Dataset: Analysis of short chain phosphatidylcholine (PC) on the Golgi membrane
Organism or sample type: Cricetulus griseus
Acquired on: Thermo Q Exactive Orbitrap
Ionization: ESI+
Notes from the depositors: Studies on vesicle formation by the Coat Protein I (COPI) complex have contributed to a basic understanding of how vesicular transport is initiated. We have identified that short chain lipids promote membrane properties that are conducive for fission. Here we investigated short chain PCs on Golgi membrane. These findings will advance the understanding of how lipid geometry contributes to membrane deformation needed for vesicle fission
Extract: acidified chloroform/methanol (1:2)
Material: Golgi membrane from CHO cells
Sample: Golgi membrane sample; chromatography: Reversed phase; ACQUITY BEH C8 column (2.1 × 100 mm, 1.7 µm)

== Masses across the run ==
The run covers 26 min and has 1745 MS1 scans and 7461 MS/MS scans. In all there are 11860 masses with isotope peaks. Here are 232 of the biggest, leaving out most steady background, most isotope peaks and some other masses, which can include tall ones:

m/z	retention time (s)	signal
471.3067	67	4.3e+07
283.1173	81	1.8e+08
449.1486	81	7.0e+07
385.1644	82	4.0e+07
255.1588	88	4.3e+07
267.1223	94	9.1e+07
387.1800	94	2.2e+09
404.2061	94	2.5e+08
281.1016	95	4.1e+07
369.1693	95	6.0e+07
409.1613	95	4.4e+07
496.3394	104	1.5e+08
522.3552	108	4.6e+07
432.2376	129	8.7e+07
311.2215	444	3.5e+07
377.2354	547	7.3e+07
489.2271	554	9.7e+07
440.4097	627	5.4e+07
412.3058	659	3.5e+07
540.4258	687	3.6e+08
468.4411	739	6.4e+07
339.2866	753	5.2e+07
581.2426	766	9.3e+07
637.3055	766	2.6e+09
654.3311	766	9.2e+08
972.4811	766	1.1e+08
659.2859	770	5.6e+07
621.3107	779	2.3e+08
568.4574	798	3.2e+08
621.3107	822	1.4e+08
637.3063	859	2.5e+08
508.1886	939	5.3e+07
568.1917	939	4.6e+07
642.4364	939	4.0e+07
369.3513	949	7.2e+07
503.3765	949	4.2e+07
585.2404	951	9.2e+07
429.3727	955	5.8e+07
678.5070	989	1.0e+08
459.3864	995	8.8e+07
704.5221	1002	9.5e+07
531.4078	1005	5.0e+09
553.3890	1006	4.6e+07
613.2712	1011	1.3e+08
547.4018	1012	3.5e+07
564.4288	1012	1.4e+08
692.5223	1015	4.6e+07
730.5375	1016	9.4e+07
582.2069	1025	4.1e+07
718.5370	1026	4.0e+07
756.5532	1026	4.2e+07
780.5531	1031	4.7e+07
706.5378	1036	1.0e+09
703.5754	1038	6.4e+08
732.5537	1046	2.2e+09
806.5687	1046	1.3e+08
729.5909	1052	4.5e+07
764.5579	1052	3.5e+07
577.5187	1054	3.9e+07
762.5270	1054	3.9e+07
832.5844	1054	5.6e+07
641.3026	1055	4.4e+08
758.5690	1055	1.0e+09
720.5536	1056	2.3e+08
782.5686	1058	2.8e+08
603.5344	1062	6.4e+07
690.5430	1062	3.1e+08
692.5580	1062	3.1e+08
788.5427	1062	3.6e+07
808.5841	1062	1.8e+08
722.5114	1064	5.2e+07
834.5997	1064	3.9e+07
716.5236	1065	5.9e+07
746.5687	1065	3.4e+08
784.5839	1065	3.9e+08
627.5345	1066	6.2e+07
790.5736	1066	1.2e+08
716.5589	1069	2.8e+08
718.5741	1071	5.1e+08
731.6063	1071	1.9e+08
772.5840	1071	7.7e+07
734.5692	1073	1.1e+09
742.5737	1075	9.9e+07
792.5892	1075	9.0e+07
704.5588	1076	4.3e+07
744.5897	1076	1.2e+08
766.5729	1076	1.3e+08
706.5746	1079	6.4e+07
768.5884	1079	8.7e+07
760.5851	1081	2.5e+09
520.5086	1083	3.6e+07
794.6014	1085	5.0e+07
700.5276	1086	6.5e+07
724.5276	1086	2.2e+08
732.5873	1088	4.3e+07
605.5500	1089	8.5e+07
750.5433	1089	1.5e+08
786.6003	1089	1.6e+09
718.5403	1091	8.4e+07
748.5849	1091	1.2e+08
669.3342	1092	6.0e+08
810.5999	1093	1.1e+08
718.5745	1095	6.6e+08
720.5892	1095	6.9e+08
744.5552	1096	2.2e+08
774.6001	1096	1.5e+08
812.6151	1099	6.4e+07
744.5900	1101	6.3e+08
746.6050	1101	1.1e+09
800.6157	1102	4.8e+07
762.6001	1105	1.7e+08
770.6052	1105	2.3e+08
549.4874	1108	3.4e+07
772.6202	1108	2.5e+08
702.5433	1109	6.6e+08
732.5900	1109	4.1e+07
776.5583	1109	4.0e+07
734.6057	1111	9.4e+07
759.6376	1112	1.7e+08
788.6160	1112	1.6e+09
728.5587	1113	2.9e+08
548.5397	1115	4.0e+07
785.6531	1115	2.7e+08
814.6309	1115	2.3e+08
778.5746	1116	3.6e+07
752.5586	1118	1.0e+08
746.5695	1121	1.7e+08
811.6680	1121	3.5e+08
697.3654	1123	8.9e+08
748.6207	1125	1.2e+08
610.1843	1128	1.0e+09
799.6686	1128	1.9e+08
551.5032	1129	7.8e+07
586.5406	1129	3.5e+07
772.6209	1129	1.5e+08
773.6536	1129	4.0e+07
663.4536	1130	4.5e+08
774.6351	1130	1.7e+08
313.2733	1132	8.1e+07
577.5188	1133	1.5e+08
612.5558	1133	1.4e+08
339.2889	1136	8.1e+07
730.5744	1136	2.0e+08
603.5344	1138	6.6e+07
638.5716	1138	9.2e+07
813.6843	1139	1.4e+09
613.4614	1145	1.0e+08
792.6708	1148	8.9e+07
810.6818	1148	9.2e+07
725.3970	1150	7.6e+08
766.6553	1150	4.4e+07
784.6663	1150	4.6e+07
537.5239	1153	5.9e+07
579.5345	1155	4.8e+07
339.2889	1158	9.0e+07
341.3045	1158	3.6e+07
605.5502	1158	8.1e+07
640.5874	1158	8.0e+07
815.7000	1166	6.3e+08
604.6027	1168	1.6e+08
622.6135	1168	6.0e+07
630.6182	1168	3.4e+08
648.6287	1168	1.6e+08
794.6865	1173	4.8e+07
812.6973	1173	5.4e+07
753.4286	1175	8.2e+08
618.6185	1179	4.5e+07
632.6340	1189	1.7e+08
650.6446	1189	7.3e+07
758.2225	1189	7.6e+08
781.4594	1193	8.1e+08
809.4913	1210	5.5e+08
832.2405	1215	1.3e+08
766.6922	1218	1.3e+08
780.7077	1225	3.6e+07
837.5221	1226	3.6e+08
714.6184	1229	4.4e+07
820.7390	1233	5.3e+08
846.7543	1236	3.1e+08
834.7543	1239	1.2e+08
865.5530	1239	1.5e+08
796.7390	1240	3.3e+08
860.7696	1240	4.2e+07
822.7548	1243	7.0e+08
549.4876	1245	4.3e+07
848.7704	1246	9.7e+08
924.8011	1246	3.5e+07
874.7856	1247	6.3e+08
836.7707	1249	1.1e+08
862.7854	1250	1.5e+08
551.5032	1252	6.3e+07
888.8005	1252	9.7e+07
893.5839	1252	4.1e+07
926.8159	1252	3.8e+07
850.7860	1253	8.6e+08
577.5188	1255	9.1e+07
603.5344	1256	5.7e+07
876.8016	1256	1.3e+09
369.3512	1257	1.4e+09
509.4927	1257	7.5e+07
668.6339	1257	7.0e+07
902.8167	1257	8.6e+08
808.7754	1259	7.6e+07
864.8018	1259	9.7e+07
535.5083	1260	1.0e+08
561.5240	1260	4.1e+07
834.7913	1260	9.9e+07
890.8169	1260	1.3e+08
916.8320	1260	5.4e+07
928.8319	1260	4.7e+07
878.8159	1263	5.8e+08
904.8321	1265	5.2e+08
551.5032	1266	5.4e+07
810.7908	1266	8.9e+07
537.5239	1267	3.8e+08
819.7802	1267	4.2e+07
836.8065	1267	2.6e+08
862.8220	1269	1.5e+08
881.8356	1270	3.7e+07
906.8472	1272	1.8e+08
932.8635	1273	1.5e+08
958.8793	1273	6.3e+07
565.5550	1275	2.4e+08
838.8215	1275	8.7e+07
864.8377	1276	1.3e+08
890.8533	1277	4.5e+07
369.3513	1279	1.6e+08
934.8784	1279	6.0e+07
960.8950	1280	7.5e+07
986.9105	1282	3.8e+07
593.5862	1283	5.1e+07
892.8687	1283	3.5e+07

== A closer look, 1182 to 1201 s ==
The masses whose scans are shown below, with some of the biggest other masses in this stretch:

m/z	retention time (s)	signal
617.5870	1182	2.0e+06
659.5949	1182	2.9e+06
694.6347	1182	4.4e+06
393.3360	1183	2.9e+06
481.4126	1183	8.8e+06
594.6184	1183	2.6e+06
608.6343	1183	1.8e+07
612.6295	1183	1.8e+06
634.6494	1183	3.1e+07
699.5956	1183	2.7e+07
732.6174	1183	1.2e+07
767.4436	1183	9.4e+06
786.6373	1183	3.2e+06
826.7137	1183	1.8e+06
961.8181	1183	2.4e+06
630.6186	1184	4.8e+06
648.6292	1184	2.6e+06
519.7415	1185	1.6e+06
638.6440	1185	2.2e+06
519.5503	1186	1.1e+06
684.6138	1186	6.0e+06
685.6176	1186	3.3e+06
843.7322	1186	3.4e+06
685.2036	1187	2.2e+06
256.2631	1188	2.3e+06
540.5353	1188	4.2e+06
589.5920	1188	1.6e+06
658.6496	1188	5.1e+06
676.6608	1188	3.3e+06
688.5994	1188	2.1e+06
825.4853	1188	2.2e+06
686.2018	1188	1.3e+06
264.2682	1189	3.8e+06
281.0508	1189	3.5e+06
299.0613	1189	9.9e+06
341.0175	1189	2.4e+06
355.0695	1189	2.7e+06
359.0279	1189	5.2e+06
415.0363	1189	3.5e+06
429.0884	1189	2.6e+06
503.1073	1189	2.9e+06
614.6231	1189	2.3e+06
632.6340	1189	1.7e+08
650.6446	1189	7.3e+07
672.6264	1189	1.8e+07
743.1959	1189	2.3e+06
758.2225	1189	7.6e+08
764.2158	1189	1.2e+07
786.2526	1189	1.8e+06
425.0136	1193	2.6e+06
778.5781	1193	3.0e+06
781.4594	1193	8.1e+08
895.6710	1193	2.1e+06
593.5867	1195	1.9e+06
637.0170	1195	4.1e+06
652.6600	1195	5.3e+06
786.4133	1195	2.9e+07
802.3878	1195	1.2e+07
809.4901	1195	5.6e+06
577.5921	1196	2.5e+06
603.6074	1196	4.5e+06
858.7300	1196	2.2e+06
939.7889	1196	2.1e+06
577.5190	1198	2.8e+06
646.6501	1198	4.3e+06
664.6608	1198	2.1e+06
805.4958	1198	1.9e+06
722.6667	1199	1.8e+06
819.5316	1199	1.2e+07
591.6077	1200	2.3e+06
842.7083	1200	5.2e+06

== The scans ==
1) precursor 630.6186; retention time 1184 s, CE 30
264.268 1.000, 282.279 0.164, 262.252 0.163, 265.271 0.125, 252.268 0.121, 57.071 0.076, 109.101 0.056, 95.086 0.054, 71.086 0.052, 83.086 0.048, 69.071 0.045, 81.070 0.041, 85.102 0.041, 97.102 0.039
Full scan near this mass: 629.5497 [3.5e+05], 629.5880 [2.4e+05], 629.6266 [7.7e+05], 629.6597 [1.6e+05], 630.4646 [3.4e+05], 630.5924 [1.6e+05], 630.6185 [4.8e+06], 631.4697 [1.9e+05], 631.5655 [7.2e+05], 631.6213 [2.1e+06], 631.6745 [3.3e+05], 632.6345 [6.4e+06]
The ion is C42H80NO2+.

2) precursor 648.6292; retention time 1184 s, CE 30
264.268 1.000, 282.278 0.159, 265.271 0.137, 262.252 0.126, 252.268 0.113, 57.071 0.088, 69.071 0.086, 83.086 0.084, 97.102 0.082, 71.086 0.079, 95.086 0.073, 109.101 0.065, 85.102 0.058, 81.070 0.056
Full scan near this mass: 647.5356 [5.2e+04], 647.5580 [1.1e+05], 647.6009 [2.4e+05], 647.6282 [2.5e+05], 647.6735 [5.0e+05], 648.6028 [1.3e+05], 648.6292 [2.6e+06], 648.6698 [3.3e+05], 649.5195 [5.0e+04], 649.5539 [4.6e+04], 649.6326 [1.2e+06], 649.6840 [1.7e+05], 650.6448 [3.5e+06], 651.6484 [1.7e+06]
[M+H]+ of Cer 18:1;O2/24:1, C42H81NO3 (rule-based lipid annotation).
Peak assignments: 57.071 C4H9+; 69.071 C5H9+; 71.086 C5H11+; 81.070 C6H9+; 83.086 C6H11+; 85.102 C6H13+; 95.086 C7H11+; 97.102 C7H13+; 109.101 C8H13+; 252.268 C17H34N+

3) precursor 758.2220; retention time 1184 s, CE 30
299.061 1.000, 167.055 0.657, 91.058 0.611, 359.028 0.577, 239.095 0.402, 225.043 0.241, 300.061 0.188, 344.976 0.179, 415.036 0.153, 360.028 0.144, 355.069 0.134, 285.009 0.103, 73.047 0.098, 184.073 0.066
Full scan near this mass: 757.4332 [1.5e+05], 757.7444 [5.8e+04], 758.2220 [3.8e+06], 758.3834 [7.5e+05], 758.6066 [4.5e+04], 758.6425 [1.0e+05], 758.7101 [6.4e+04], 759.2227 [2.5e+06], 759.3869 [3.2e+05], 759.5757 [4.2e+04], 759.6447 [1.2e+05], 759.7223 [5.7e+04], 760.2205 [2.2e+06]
Reads as siloxane background ion. (p = 0.95)

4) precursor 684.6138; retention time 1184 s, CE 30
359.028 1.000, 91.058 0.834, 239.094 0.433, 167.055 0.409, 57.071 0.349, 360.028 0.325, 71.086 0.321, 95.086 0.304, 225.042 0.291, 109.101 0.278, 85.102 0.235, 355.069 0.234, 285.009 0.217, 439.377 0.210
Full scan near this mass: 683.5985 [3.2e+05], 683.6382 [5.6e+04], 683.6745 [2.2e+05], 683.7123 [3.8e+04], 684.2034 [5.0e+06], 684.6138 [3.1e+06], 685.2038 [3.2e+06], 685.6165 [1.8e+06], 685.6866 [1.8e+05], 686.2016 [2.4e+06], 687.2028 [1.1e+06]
Tentative composition C41H82NO6+. The spectrum may be mixed.

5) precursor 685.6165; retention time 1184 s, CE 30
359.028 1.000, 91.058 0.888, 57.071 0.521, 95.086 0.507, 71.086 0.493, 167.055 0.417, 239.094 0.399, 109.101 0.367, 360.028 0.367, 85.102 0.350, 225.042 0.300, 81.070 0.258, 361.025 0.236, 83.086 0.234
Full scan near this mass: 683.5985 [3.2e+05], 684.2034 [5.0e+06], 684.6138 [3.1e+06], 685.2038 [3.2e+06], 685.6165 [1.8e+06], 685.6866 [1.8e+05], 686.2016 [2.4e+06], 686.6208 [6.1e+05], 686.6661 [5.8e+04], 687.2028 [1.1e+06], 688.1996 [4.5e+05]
Tentative composition C41H82NO6+. The selected precursor is its M+1 isotope peak. The spectrum may be mixed.

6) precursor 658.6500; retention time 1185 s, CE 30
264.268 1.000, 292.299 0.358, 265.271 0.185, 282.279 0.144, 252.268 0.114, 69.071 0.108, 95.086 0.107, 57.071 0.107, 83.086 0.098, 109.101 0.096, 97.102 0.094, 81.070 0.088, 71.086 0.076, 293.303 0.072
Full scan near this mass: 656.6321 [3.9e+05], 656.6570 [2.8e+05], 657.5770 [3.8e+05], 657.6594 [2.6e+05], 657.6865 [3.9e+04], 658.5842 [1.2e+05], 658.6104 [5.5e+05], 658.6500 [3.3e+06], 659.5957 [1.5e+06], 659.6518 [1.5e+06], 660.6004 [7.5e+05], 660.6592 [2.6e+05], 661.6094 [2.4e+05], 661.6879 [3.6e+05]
Cer 44:2;O2, C44H85NO3, [M+H-H2O]+; ceramide by its class-specific fragments.
Peak assignments: 57.071 C4H9+; 69.071 C5H9+; 71.086 C5H11+; 81.070 C6H9+; 83.086 C6H11+; 95.086 C7H11+; 97.102 C7H13+; 109.101 C8H13+

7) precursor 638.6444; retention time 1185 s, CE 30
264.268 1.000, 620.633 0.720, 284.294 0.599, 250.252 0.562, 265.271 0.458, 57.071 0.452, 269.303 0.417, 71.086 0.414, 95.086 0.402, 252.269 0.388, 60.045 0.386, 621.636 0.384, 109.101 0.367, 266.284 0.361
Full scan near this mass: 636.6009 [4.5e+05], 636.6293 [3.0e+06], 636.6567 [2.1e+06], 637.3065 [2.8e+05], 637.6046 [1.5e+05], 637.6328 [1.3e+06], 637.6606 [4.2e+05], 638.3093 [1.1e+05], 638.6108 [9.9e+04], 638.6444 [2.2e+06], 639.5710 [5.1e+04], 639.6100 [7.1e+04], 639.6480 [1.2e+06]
The ion is C41H84NO3+. (p = 0.92). Class: Sphingolipids.
Peak assignments: 57.071 C4H9+; 60.045 C2H6NO+; 71.086 C5H11+; 95.086 C7H11+; 109.101 C8H13+; 252.269 C17H34N+; 266.284 C18H36N+

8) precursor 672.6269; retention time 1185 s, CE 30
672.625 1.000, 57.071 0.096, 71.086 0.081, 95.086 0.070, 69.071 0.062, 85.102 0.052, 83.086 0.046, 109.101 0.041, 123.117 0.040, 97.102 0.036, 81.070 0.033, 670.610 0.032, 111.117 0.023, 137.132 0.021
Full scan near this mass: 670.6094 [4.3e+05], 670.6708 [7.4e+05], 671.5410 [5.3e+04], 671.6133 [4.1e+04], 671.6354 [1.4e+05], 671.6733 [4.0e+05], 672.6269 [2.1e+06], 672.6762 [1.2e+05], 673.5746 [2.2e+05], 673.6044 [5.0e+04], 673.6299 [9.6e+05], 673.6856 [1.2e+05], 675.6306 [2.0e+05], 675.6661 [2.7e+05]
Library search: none. No confident formula. Low-mass fragments fit 137.132 C10H17+, 111.117 C8H15+, 109.101 C8H13+, 97.102 C7H13+, 95.086 C7H11+, 85.102 C6H13+, 83.086 C6H11+, 81.070 C6H9+, 71.086 C5H11+, 69.071 C5H9+.

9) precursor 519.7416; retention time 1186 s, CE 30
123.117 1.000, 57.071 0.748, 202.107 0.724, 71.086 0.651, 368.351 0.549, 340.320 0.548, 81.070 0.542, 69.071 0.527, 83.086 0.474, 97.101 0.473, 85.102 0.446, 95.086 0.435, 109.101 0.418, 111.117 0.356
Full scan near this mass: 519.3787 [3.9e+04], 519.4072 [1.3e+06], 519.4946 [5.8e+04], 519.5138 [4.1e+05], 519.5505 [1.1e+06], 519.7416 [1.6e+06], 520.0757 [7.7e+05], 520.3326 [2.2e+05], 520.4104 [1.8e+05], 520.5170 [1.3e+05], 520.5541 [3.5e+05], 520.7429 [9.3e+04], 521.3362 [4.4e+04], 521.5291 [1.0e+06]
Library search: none. No confident formula. Low-mass fragments fit 111.117 C8H15+, 109.101 C8H13+, 97.101 C7H13+, 95.086 C7H11+, 85.102 C6H13+, 83.086 C6H11+, 81.070 C6H9+, 71.086 C5H11+, 69.071 C5H9+. The spectrum may be mixed.

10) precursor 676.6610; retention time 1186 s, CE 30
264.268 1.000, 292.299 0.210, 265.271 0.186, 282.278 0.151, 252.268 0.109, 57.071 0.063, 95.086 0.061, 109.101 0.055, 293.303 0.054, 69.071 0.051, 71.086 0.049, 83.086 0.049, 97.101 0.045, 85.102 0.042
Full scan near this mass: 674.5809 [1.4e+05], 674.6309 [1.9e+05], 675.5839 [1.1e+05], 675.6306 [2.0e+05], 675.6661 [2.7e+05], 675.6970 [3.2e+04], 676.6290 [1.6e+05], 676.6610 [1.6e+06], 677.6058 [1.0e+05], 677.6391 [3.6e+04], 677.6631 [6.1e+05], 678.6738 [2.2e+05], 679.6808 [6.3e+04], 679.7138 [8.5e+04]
Comes out with scan 6, and together they fit one molecule, C44H85NO3, as [M+H-H2O]+ there and [M+H]+ here. ceramide; Cer 18:1;O2/26:1; C44H85NO3; [M+H]+. Double-bond positions are not determined.
Peak assignments: 57.071 C4H9+; 69.071 C5H9+; 71.086 C5H11+; 83.086 C6H11+; 85.102 C6H13+; 95.086 C7H11+; 97.101 C7H13+; 109.101 C8H13+

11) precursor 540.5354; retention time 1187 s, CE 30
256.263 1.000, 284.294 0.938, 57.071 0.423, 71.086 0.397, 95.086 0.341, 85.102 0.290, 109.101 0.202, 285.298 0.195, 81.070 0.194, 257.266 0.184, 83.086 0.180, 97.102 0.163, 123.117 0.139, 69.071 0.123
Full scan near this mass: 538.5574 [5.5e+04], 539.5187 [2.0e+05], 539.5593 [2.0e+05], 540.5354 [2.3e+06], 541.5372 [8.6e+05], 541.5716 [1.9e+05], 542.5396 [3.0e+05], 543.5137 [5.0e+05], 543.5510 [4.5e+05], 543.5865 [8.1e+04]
Tentative composition C34H70NO3+. (p = 0.66).
Peak assignments: 57.071 C4H9+; 69.071 C5H9+; 71.086 C5H11+; 81.070 C6H9+; 83.086 C6H11+; 85.102 C6H13+; 95.086 C7H11+; 97.102 C7H13+; 109.101 C8H13+

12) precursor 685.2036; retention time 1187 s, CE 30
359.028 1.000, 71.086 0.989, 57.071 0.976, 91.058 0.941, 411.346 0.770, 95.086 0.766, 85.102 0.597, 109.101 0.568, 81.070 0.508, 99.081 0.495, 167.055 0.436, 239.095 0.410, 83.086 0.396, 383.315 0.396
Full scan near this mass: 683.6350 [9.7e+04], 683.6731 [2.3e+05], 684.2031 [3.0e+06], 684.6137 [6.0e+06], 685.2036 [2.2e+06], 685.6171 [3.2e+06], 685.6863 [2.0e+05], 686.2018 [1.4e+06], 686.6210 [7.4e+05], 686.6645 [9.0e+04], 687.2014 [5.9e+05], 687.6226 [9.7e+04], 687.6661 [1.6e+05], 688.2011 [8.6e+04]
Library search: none. No confident formula. Low-mass fragments fit 109.101 C8H13+, 99.081 C6H11O+, 95.086 C7H11+, 85.102 C6H13+, 83.086 C6H11+, 81.070 C6H9+, 71.086 C5H11+. The spectrum may be mixed.

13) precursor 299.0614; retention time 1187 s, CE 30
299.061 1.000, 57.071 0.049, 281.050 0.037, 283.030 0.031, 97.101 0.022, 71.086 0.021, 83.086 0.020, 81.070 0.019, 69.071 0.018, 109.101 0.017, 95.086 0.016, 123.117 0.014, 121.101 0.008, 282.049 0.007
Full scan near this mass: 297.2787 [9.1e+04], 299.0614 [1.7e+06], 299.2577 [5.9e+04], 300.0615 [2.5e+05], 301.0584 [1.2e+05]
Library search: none. No confident formula. Low-mass fragments fit 97.101 C7H13+, 95.086 C7H11+, 83.086 C6H11+, 81.070 C6H9+, 71.086 C5H11+, 69.071 C5H9+.

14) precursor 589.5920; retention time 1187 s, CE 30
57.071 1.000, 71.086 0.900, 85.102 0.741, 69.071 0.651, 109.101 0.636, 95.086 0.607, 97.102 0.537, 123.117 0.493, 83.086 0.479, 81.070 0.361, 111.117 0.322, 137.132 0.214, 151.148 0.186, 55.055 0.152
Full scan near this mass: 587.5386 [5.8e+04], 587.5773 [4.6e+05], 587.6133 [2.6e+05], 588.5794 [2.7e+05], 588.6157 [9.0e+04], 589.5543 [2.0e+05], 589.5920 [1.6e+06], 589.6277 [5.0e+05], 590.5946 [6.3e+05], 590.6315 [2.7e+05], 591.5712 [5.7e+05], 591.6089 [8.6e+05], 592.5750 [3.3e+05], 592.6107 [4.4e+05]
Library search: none. No confident formula. Low-mass fragments fit 151.148 C11H19+, 137.132 C10H17+, 111.117 C8H15+, 109.101 C8H13+, 97.102 C7H13+, 95.086 C7H11+, 85.102 C6H13+, 83.086 C6H11+, 81.070 C6H9+, 71.086 C5H11+, 69.071 C5H9+.

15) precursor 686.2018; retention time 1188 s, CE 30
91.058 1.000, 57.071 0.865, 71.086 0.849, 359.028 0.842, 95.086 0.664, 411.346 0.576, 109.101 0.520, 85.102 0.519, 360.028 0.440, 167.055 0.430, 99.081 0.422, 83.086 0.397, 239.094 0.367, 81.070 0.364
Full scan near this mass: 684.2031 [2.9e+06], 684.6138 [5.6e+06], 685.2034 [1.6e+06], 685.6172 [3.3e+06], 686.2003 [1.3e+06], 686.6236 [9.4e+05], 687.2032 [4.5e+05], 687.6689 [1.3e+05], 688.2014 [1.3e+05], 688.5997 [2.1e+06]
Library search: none. No confident formula. Low-mass fragments fit 109.101 C8H13+, 99.081 C6H11O+, 95.086 C7H11+, 85.102 C6H13+, 83.086 C6H11+, 81.070 C6H9+, 71.086 C5H11+. The spectrum may be mixed.

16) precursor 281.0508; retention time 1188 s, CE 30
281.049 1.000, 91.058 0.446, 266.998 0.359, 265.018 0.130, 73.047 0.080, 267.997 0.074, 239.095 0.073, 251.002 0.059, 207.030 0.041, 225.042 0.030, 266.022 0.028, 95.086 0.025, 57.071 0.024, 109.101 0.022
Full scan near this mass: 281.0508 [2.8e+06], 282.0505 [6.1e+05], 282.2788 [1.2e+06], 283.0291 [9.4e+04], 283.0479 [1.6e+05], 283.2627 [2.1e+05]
Reads as siloxane background ion. (p = 0.95)

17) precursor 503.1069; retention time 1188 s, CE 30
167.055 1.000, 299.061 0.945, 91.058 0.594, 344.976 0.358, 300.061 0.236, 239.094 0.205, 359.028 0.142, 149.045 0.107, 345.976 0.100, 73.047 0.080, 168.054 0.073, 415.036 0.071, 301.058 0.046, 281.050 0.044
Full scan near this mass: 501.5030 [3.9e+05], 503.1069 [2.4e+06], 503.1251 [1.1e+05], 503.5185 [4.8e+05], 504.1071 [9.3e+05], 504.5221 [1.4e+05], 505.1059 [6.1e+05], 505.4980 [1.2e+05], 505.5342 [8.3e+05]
Reads as siloxane background ion. (p = 0.95)

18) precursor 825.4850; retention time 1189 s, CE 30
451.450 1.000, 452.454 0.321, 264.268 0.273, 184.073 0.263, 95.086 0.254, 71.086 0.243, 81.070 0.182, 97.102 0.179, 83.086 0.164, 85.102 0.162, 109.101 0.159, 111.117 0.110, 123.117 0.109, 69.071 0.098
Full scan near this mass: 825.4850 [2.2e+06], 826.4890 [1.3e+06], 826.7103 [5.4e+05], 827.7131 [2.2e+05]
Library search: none. No confident formula. Low-mass fragments fit 111.117 C8H15+, 109.101 C8H13+, 97.102 C7H13+, 95.086 C7H11+, 85.102 C6H13+, 83.086 C6H11+, 81.070 C6H9+, 71.086 C5H11+, 69.071 C5H9+.

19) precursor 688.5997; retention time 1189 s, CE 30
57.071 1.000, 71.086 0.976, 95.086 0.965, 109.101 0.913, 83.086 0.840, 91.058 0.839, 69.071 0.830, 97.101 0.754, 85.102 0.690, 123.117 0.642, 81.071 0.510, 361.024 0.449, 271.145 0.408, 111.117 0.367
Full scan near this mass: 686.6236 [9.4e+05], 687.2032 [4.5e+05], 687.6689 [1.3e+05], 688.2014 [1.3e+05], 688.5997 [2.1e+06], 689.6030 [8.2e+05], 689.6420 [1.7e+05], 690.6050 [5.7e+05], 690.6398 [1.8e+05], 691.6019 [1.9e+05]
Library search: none. No confident formula. Low-mass fragments fit 111.117 C8H15+, 109.101 C8H13+, 97.101 C7H13+, 95.086 C7H11+, 85.102 C6H13+, 83.086 C6H11+, 81.071 C6H9+, 71.086 C5H11+, 69.071 C5H9+.

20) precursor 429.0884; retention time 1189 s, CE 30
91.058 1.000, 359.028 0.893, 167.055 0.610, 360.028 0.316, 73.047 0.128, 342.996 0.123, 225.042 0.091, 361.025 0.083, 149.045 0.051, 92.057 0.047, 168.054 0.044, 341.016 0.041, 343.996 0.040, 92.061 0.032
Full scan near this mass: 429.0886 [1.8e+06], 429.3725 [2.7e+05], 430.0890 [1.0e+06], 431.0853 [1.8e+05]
Reads as siloxane background ion. (p = 0.95)

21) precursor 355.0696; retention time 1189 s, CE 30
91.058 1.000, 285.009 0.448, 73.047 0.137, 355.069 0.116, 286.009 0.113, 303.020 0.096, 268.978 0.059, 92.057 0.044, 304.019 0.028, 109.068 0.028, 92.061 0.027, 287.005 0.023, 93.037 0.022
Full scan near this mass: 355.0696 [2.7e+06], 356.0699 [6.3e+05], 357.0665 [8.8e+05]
Reads as siloxane background ion. (p = 0.95)

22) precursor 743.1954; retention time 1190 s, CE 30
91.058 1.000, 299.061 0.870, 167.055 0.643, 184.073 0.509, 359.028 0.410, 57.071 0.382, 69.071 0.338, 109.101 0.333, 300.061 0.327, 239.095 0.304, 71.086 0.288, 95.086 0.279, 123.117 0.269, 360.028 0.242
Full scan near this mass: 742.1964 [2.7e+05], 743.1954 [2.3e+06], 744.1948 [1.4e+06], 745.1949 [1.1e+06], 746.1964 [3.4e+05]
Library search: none. No confident formula. Low-mass fragments fit 109.101 C8H13+, 95.086 C7H11+, 71.086 C5H11+, 69.071 C5H9+.

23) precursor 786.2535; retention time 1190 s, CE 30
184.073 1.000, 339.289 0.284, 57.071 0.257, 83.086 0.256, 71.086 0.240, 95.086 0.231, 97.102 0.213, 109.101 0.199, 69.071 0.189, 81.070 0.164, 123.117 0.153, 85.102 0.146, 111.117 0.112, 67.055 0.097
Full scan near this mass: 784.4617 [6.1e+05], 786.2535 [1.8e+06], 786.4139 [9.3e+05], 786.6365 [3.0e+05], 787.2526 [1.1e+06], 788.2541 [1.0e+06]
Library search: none. No confident formula. Low-mass fragments fit 111.117 C8H15+, 109.101 C8H13+, 97.102 C7H13+, 95.086 C7H11+, 85.102 C6H13+, 83.086 C6H11+, 81.070 C6H9+, 71.086 C5H11+, 69.071 C5H9+, 67.055 C5H7+.

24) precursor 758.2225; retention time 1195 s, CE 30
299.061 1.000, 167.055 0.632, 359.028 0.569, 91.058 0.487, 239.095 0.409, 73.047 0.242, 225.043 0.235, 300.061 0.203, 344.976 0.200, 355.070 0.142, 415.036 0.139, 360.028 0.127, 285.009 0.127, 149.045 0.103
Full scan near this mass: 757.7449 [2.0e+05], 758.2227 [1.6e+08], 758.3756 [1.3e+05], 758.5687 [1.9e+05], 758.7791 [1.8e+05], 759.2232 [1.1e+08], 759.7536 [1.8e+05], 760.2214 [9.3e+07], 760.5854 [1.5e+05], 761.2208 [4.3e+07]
Reads as siloxane background ion. (p = 0.95)

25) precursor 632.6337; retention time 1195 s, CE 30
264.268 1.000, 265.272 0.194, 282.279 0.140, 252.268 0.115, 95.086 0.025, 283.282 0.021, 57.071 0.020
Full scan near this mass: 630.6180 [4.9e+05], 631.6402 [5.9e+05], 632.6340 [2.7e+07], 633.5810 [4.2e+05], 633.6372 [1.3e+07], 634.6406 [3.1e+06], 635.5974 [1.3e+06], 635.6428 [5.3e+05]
Cer 18:1;O2/24:0, C42H83NO3, [M+H-H2O]+; ceramide by its class-specific fragments.
Peak assignments: 252.268 C17H34N+; 264.268 C18H34N+; 282.279 C18H36NO+

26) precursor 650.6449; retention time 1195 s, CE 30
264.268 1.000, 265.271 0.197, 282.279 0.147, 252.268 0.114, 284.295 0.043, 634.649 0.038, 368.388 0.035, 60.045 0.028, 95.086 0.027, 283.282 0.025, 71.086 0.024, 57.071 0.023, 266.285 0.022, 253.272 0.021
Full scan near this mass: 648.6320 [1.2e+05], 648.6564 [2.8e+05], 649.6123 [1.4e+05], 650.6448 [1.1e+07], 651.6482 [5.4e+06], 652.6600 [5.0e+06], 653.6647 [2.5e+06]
Cer 18:1;O2/24:0, C42H83NO3, [M+H]+; ceramide by its class-specific fragments.
Peak assignments: 264.268 C18H34N+; 282.279 C18H36NO+; 284.295 C18H38NO+

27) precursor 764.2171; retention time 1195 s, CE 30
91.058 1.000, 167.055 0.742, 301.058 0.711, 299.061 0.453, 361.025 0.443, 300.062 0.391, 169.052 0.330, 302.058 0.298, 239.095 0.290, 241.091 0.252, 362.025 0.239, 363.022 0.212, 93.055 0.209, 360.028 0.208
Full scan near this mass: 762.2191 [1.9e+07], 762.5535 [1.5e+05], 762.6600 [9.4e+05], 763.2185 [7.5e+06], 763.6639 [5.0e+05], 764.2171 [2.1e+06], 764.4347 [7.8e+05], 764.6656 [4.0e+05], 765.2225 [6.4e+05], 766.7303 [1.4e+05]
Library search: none. No confident formula. Low-mass fragments fit 93.055 C3H9O3+.

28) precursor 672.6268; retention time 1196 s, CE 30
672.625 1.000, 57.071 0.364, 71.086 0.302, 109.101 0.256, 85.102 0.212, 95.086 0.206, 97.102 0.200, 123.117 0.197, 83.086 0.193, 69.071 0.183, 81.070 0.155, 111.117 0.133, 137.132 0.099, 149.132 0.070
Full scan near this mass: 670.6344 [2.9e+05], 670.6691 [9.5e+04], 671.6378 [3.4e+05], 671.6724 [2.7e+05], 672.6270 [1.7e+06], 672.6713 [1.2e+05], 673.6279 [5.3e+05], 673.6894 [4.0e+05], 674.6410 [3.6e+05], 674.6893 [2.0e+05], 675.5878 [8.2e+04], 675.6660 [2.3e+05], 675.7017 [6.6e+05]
Elutes with scan 26, and together they fit one molecule, C42H83NO3, as [M+H]+ there and [M+Na]+ here. A weak lead: Cer 42:1;O2, C42H83NO3, [M+Na]+. Another ion of the same compound would help confirm this. (p = 0.55).
Peak assignments: 57.071 C4H9+; 69.071 C5H9+; 71.086 C5H11+; 81.070 C6H9+; 83.086 C6H11+; 85.102 C6H13+; 95.086 C7H11+; 97.102 C7H13+; 109.101 C8H13+; 111.117 C8H15+; 137.132 C10H17+; 149.132 C11H17+; 672.625 precursor

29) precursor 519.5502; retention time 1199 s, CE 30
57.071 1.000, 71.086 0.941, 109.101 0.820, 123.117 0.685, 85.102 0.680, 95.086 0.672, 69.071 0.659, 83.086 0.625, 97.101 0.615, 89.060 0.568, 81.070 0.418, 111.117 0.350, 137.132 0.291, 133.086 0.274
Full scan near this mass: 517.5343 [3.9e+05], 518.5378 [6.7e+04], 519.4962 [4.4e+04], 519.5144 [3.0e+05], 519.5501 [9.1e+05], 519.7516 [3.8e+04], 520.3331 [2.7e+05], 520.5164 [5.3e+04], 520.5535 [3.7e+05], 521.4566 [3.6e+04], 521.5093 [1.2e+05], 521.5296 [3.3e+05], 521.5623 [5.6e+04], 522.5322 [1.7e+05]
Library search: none. No confident formula. Low-mass fragments fit 137.132 C10H17+, 111.117 C8H15+, 109.101 C8H13+, 97.101 C7H13+, 95.086 C7H11+, 89.060 C4H9O2+, 85.102 C6H13+, 83.086 C6H11+, 81.070 C6H9+, 71.086 C5H11+, 69.071 C5H9+. Often a marker: 89.060 (polyethylene glycol unit); isomers are possible.

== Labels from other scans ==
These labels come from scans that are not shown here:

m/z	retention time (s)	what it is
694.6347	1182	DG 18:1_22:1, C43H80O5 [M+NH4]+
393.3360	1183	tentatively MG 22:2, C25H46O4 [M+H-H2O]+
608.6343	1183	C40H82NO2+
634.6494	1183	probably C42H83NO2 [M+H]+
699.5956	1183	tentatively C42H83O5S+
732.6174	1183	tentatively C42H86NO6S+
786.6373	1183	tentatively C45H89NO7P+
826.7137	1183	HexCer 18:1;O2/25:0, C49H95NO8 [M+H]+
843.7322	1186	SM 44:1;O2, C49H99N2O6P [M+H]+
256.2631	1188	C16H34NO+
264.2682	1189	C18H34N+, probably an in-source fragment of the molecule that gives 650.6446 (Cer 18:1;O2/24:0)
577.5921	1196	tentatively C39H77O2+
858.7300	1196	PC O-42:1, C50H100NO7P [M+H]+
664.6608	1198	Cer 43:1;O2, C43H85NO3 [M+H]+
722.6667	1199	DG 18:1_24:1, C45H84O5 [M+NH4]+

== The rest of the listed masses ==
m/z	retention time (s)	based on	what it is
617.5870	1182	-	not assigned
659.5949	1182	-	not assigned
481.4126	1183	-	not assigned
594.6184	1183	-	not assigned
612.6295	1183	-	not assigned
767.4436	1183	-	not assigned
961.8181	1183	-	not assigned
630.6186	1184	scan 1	probably C42H80NO2+
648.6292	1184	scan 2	Cer 18:1;O2/24:1, C42H81NO3 [M+H]+
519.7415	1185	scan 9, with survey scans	probably an isotope peak of 519.4070
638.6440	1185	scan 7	C41H84NO3+
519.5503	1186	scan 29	not assigned
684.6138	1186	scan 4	tentatively C41H82NO6+ (the spectrum may be mixed)
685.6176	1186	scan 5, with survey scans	probably an isotope peak of 684.6138
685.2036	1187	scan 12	not assigned
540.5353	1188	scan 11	tentatively C34H70NO3+
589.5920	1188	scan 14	not assigned
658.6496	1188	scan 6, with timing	probably [M+H-H2O]+ of the molecule that gives 676.6608 (Cer 18:1;O2/26:1)
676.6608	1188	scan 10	Cer 18:1;O2/26:1, C44H85NO3 [M+H]+
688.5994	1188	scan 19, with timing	probably [M+K]+ of the molecule that gives 650.6446 (Cer 18:1;O2/24:0)
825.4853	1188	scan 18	not assigned
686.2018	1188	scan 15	not assigned
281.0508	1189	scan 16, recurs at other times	probably a siloxane background ion (perhaps background, or a peak's tail)
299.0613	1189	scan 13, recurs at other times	not assigned (perhaps background, or a peak's tail)
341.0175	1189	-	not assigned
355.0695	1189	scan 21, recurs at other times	probably a siloxane background ion (perhaps background, or a peak's tail)
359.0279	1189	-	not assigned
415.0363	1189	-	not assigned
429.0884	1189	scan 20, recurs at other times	probably a siloxane background ion (perhaps background, or a peak's tail)
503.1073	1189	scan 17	probably a siloxane background ion
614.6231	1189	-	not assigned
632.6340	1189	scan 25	Cer 18:1;O2/24:0, C42H83NO3 [M+H-H2O]+
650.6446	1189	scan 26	Cer 18:1;O2/24:0, C42H83NO3 [M+H]+
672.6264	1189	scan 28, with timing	probably [M+Na]+ of the molecule that gives 650.6446 (Cer 18:1;O2/24:0)
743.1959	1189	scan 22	not assigned
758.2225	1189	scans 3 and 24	probably a siloxane background ion
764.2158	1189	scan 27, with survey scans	probably an isotope peak of 762.2179
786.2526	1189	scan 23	not assigned
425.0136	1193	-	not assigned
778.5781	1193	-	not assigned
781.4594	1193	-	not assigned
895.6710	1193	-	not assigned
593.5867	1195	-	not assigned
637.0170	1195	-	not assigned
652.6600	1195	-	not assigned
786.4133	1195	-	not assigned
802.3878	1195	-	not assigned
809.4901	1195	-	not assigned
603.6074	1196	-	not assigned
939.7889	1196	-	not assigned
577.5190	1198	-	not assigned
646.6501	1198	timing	probably [M+H-H2O]+ of the molecule that gives 664.6608 (Cer 43:1;O2)
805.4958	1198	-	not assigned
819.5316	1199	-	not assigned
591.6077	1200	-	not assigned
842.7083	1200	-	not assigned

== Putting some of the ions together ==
- At 1188 s, 2 masses probably come from one molecule, Cer 18:1;O2/26:1 (C44H85NO3): 676.6608 [M+H]+ and 658.6496 [M+H-H2O]+.
- At 1189 s, 4 masses probably come from one molecule, Cer 18:1;O2/24:0 (C42H83NO3): 650.6446 [M+H]+, 672.6264 [M+Na]+, 688.5994 [M+K]+ and 264.2682 fragment.
- At 1198 s, 2 masses probably come from one molecule, Cer 43:1;O2 (C43H85NO3): 664.6608 [M+H]+ and 646.6501 [M+H-H2O]+.